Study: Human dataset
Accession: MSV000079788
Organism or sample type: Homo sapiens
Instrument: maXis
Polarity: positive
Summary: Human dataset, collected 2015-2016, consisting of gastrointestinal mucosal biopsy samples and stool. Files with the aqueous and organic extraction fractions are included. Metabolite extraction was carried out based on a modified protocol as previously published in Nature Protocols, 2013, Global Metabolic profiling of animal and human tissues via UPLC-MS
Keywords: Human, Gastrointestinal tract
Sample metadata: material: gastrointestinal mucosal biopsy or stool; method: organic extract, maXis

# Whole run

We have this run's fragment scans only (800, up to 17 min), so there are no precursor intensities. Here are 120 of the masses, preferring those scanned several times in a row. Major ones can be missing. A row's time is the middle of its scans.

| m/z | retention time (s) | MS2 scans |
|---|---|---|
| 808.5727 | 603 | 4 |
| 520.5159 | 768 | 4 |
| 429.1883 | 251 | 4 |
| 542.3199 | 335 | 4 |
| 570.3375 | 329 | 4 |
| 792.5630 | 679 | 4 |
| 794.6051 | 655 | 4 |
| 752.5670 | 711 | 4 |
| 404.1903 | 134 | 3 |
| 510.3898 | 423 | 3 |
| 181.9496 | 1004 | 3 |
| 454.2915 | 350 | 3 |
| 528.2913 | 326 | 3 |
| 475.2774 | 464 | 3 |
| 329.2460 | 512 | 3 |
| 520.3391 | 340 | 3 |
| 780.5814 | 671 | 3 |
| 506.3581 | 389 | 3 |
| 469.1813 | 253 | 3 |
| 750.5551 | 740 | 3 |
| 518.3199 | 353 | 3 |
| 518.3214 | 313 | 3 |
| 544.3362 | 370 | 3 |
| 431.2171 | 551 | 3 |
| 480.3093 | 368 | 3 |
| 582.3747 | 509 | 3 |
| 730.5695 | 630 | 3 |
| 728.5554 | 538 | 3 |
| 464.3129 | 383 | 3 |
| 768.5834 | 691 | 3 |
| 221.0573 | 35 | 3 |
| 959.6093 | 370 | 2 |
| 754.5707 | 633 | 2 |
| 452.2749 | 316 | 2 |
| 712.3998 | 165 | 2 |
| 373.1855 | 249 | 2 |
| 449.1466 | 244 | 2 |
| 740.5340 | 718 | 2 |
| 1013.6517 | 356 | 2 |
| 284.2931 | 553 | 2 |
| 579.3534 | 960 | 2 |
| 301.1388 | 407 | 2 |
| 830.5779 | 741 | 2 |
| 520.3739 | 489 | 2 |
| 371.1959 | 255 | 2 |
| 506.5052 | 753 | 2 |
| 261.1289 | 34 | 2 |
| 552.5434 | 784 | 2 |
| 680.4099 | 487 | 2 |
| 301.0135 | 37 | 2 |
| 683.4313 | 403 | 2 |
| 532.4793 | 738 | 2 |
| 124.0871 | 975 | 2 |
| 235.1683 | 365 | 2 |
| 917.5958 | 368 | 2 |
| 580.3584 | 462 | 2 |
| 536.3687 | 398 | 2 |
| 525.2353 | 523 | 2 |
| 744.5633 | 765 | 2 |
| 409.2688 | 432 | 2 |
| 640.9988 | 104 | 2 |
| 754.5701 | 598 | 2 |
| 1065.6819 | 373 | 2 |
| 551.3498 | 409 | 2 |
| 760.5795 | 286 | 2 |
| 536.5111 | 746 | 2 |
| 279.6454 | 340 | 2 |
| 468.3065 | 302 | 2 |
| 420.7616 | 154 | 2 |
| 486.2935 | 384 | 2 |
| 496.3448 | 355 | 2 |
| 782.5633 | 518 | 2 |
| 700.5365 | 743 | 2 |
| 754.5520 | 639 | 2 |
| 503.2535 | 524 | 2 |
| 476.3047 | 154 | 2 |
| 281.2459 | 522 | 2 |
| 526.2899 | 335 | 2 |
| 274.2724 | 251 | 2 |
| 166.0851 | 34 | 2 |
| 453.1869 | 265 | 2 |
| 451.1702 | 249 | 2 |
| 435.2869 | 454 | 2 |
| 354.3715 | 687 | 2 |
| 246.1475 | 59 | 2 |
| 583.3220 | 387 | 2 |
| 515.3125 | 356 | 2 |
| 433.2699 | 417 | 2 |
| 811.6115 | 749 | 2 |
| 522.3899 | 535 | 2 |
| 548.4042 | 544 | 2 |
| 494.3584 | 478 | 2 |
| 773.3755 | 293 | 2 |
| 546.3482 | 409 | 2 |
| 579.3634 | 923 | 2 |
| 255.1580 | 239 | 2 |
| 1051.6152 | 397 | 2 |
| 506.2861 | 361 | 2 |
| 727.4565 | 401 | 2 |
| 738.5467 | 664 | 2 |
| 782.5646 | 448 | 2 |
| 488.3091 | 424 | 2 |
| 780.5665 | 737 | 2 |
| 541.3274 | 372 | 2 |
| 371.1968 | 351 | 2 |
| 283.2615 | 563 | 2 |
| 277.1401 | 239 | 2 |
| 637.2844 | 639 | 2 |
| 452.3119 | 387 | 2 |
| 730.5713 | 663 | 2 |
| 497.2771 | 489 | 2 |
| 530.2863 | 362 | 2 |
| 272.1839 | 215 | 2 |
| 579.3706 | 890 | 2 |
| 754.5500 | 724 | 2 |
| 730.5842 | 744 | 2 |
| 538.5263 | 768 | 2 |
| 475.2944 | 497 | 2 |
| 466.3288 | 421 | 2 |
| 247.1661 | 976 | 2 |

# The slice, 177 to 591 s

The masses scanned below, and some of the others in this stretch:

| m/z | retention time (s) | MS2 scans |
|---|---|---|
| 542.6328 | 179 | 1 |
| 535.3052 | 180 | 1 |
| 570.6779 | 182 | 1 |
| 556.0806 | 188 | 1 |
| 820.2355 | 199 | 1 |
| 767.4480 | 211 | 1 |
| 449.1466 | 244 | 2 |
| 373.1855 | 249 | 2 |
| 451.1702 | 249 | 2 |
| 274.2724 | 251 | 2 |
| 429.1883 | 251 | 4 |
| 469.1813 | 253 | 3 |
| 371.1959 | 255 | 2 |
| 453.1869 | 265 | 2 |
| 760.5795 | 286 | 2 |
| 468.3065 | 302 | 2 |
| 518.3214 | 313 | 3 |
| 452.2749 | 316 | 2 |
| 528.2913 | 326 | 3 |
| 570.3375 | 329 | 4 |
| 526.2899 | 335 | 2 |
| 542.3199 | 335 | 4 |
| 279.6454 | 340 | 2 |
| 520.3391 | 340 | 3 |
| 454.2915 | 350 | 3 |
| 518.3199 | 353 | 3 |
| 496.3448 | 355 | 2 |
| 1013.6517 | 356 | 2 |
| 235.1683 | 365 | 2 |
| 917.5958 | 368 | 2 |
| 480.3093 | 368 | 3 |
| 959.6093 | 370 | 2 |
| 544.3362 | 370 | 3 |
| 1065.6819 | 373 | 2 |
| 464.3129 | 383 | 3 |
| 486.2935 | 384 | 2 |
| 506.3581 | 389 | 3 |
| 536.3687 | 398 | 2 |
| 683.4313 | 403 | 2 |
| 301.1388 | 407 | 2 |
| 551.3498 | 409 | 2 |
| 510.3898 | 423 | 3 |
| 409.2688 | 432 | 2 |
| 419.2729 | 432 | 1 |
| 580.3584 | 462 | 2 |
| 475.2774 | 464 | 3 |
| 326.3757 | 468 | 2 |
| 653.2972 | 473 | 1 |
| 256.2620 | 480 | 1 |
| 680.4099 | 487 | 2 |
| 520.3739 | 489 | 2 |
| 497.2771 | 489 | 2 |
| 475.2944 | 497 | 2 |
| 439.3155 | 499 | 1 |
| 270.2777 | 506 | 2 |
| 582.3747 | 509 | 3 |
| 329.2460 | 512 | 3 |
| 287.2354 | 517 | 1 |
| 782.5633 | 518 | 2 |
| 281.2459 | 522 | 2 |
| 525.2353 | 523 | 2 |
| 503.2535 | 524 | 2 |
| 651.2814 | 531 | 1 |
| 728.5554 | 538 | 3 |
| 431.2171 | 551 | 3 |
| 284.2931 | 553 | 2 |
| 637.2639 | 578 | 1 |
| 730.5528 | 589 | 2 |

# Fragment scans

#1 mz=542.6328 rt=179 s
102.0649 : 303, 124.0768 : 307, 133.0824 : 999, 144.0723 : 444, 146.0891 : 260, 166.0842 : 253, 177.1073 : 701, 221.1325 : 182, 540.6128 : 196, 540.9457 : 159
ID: Low-mass fragments fit 102.0649 C3H8N3O+.

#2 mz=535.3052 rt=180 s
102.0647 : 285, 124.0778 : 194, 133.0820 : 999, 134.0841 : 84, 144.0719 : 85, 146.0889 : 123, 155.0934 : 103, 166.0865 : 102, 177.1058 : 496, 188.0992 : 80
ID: Low-mass fragments fit 166.0865 C9H12NO2+, 102.0647 C3H8N3O+.

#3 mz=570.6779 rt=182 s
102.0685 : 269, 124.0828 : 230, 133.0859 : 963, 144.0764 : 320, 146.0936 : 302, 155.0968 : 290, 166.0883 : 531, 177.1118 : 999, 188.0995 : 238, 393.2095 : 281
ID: Low-mass fragments fit 133.0859 C6H13O3+.

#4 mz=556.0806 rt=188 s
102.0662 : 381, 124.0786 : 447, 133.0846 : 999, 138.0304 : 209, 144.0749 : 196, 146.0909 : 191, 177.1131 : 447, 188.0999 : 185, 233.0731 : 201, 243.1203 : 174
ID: Low-mass fragments fit 146.0909 C5H12N3O2+, 144.0749 C5H10N3O2+.

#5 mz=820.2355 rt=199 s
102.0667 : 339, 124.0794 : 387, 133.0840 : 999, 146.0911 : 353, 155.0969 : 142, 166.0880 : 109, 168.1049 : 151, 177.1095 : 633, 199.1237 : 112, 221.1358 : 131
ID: Low-mass fragments fit 146.0911 C5H12N3O2+.

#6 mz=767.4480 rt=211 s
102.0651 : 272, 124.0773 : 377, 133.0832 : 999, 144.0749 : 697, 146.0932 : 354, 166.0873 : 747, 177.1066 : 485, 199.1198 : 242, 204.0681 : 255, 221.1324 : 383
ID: Low-mass fragments fit 144.0749 C5H10N3O2+, 102.0651 C3H8N3O+.

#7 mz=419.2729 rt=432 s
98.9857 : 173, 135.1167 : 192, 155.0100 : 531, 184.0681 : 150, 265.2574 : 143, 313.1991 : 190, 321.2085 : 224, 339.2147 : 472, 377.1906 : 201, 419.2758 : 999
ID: Low-mass fragments fit 135.1167 C10H15+.

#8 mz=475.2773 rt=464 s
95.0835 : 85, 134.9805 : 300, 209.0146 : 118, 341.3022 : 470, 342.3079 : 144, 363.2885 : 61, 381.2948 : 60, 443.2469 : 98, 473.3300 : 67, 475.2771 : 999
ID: [M+Na]+ of C22H45O7P; probably CCCCCCCCCCCCCCCCCC(=O)OCC(O)COP(=O)(O)OC or a near isomer. (p = 0.70).
Annotated peaks: m/z 134.9805 CH5NaO4P+; m/z 341.3022 C21H41O3+; m/z 381.2948 C21H42NaO4+ (CH3O3P lost); m/z 475.2771 C22H45NaO7P+ (precursor)

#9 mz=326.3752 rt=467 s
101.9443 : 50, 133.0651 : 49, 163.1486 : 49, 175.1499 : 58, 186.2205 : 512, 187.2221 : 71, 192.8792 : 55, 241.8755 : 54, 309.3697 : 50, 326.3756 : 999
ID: [M]+ of C22H48N; a weak lead is Didecyl-dimethylammonium, CCCCCCCCCC[N+](C)(C)CCCCCCCCCC or something close to it. (p = 0.58).
Annotated peaks: m/z 186.2205 C12H28N+; m/z 326.3756 C22H48N+ (precursor)

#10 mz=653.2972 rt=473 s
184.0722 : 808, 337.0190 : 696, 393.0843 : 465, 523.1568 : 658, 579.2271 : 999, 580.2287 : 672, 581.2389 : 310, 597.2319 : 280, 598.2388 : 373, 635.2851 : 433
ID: Precursor loses H2O to 635.2851, C4H8 to 597.2319.

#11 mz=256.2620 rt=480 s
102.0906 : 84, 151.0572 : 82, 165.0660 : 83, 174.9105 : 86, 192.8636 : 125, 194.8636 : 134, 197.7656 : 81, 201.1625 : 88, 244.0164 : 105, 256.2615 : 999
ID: Best ion formula, uncertain: C16H34NO+.

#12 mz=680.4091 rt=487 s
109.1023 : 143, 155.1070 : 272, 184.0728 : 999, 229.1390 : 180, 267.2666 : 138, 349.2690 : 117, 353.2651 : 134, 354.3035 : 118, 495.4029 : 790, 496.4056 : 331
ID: Tentatively the lipid PS 27:1;O (C33H62NO11P, [M+H]+). A better scan would help confirm this. (p = 0.61).
Annotated peaks: m/z 155.1070 C9H15O2+; m/z 184.0728 C5H15NO4P+; m/z 267.2666 C18H35O+; m/z 353.2651 C21H37O4+; m/z 495.4029 C30H55O5+

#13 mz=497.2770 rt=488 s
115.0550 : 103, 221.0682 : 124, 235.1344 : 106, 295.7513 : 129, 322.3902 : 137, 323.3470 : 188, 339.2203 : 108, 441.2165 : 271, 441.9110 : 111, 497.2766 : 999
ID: The ion is C28H43NaO4P+. This ion alone may not settle the call.

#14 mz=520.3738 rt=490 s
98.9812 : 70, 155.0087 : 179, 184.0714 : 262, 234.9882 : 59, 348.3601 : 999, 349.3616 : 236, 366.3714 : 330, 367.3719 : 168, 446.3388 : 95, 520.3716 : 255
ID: Probably LPE O-22:2, C27H54NO6P, as [M+H]+. (p = 0.82).
Annotated peaks: m/z 155.0087 C3H8O5P+; m/z 184.0714 C5H15NO4P+; m/z 348.3601 C24H46N+; m/z 366.3714 C24H48NO+; m/z 446.3388 C24H49NO4P+ (C3H6O2 lost); m/z 520.3716 C27H55NO6P+ (precursor)

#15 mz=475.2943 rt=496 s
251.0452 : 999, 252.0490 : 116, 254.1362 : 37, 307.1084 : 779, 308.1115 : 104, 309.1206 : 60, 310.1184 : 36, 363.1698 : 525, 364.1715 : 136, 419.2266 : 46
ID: C28H44O4P+; most likely C28H43O4P as [M+H]+. No structure assigned. (p = 0.86).
Annotated peaks: m/z 251.0452 C12H12O4P+; m/z 307.1084 C16H20O4P+; m/z 363.1698 C20H28O4P+

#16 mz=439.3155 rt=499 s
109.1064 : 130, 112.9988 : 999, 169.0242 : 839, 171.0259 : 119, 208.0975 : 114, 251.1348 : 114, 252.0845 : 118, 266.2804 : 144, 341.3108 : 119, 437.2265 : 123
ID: Best ion formula, uncertain: C22H48O6P+.

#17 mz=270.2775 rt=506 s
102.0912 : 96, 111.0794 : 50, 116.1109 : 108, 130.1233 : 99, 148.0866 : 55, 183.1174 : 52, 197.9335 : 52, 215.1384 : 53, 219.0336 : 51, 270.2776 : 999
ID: Best ion formula, uncertain: C17H36NO+.

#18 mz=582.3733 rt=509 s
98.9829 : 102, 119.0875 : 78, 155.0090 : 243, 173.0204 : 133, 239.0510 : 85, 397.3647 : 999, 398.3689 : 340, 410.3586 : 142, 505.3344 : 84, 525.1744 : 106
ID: Probably LPS 22:0, C28H56NO9P, as [M+H]+. (p = 0.78).
Annotated peaks: m/z 98.9829 H4O4P+; m/z 155.0090 C3H8O5P+; m/z 173.0204 C3H10O6P+; m/z 397.3647 C25H49O3+; m/z 410.3586 C25H48NO3+

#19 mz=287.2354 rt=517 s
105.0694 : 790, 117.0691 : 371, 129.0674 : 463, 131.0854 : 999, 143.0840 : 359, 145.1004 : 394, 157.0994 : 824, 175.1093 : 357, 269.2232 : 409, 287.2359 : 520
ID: Best ion formula, uncertain: C20H31O+. This ion alone may not settle the call. (p = 0.76).
Annotated peaks: m/z 105.0694 C8H9+; m/z 117.0691 C9H9+; m/z 131.0854 C10H11+; m/z 143.0840 C11H11+; m/z 145.1004 C11H13+; m/z 157.0994 C12H13+; m/z 269.2232 C20H29+ (H2O lost); m/z 287.2359 C20H31O+ (precursor)

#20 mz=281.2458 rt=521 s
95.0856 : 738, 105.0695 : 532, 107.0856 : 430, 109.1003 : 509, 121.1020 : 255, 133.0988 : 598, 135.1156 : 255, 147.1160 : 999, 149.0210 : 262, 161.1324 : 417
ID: C18H33O2+; most likely C18H32O2 as [M+H]+. No structure assigned. (p = 0.80).
Annotated peaks: m/z 95.0856 C7H11+; m/z 105.0695 C8H9+; m/z 107.0856 C8H11+; m/z 109.1003 C8H13+; m/z 135.1156 C10H15+; m/z 147.1160 C11H15+

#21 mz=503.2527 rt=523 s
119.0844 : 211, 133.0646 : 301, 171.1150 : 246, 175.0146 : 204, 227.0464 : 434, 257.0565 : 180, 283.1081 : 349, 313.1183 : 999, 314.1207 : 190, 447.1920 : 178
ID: Best ion formula, uncertain: C28H40O6P+. (p = 0.52).
Annotated peaks: m/z 119.0844 C9H11+; m/z 133.0646 C9H9O+; m/z 171.1150 C13H15+; m/z 175.0146 C6H8O4P+; m/z 283.1081 C14H20O4P+; m/z 313.1183 C15H22O5P+; m/z 447.1920 C24H32O6P+ (C4H8 lost)

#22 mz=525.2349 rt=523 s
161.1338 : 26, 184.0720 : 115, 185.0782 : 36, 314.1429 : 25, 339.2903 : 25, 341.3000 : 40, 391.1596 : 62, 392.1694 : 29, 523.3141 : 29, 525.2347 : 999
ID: No confident match or formula.

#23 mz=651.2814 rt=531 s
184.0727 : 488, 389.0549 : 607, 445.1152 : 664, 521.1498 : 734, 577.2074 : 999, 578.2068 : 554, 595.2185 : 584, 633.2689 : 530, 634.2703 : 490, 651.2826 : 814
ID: Precursor loses H2O to 633.2689, C4H8 to 595.2185. Ranked ion formulas (unconfirmed): C34H43N4O7S+ 0.12.

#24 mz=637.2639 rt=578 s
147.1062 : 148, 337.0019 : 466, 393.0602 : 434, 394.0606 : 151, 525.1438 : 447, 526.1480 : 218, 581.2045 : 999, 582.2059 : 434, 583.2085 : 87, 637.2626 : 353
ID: Ranked ion formulas (unconfirmed): C31H40F3N4O5S+ 0.14.

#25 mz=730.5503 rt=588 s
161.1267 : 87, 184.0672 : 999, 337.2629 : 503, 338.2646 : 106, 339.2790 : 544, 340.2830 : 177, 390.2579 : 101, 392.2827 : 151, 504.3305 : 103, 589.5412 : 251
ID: Unknown.

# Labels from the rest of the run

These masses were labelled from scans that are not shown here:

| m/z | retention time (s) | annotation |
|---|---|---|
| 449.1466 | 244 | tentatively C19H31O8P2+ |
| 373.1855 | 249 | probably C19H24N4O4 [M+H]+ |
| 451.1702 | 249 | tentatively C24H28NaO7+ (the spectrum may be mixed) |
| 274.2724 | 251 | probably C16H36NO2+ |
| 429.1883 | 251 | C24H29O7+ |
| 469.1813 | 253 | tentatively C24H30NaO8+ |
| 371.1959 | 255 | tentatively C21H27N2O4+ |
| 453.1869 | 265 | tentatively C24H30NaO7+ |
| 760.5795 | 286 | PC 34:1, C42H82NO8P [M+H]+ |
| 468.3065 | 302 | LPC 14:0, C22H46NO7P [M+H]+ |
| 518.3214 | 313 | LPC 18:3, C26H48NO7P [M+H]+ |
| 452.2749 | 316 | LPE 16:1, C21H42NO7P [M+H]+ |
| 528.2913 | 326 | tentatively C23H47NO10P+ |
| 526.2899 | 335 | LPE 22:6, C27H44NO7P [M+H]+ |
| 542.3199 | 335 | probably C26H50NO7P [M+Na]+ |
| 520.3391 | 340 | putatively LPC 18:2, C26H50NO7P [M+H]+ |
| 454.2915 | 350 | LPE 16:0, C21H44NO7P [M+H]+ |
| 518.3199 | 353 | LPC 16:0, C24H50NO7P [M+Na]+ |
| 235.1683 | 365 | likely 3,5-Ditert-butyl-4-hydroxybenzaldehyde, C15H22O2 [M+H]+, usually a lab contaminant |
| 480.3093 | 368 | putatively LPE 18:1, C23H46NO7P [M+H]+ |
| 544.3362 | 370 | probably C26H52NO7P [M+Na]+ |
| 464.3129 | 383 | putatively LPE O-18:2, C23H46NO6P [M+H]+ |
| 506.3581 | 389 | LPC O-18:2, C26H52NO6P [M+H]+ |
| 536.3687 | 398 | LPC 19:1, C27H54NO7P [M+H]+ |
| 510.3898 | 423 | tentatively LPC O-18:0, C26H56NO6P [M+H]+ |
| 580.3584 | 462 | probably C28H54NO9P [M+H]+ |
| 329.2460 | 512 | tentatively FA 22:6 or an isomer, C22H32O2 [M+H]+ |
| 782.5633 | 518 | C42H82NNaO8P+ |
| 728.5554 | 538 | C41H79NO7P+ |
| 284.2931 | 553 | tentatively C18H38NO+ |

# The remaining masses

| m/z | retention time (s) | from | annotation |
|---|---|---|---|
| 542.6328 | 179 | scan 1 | not assigned |
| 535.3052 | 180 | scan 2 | not assigned |
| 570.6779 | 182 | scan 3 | not assigned |
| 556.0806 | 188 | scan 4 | not assigned |
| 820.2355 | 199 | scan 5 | not assigned |
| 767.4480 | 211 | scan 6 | not assigned |
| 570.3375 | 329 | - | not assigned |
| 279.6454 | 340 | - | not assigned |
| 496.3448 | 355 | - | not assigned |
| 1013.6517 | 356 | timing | probably [2M+Na]+ of the molecule that gives 518.3199 (LPC 16:0) |
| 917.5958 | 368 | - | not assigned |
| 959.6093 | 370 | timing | probably [2M+H]+ of the molecule that gives 480.3093 (putatively LPE 18:1) |
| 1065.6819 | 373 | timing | probably [2M+Na]+ of the molecule that gives 544.3362 (C26H52NO7P) |
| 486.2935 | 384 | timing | probably [M+Na]+ of the molecule that gives 464.3129 (putatively LPE O-18:2) |
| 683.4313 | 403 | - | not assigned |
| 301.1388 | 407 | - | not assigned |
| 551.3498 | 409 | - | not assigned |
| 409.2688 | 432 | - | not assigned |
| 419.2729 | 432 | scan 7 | not assigned |
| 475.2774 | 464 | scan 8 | likely CCCCCCCCCCCCCCCCCC(=O)OCC(O)COP(=O)(O)OC or an isomer, C22H45O7P [M+Na]+ |
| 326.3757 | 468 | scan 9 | tentatively Didecyl-dimethylammonium or an isomer, C22H48N [M]+, usually a lab contaminant |
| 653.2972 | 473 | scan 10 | not assigned |
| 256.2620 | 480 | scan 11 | tentatively C16H34NO+ |
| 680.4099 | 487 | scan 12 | tentatively PS 27:1;O, C33H62NO11P [M+H]+ |
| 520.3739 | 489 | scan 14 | likely LPE O-22:2, C27H54NO6P [M+H]+ |
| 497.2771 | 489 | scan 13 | probably C28H43NaO4P+ |
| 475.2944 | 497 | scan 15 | probably C28H43O4P [M+H]+ |
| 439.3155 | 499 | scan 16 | tentatively C22H48O6P+ |
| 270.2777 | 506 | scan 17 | tentatively C17H36NO+ |
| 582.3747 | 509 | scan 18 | likely LPS 22:0, C28H56NO9P [M+H]+ |
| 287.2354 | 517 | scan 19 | tentatively C20H31O+ |
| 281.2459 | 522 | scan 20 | probably C18H32O2 [M+H]+ |
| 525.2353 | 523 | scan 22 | not assigned |
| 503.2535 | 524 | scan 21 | tentatively C28H40O6P+ |
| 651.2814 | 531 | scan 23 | not assigned |
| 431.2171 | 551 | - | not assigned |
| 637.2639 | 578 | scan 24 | not assigned |
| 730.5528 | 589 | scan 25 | not assigned |

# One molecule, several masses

- At 353 s, 2 masses probably come from one molecule, LPC 16:0 (C24H50NO7P): 518.3199 [M+Na]+ and 1013.6517 [2M+Na]+.
- At 368 s, 2 masses probably come from one molecule, putatively LPE 18:1 (C23H46NO7P): 480.3093 [M+H]+ and 959.6093 [2M+H]+.
- At 370 s, 2 masses probably come from one molecule, C26H52NO7P: 544.3362 [M+Na]+ and 1065.6819 [2M+Na]+.
- At 383 s, 2 masses probably come from one molecule, putatively LPE O-18:2 (C23H46NO6P): 464.3129 [M+H]+ and 486.2935 [M+Na]+.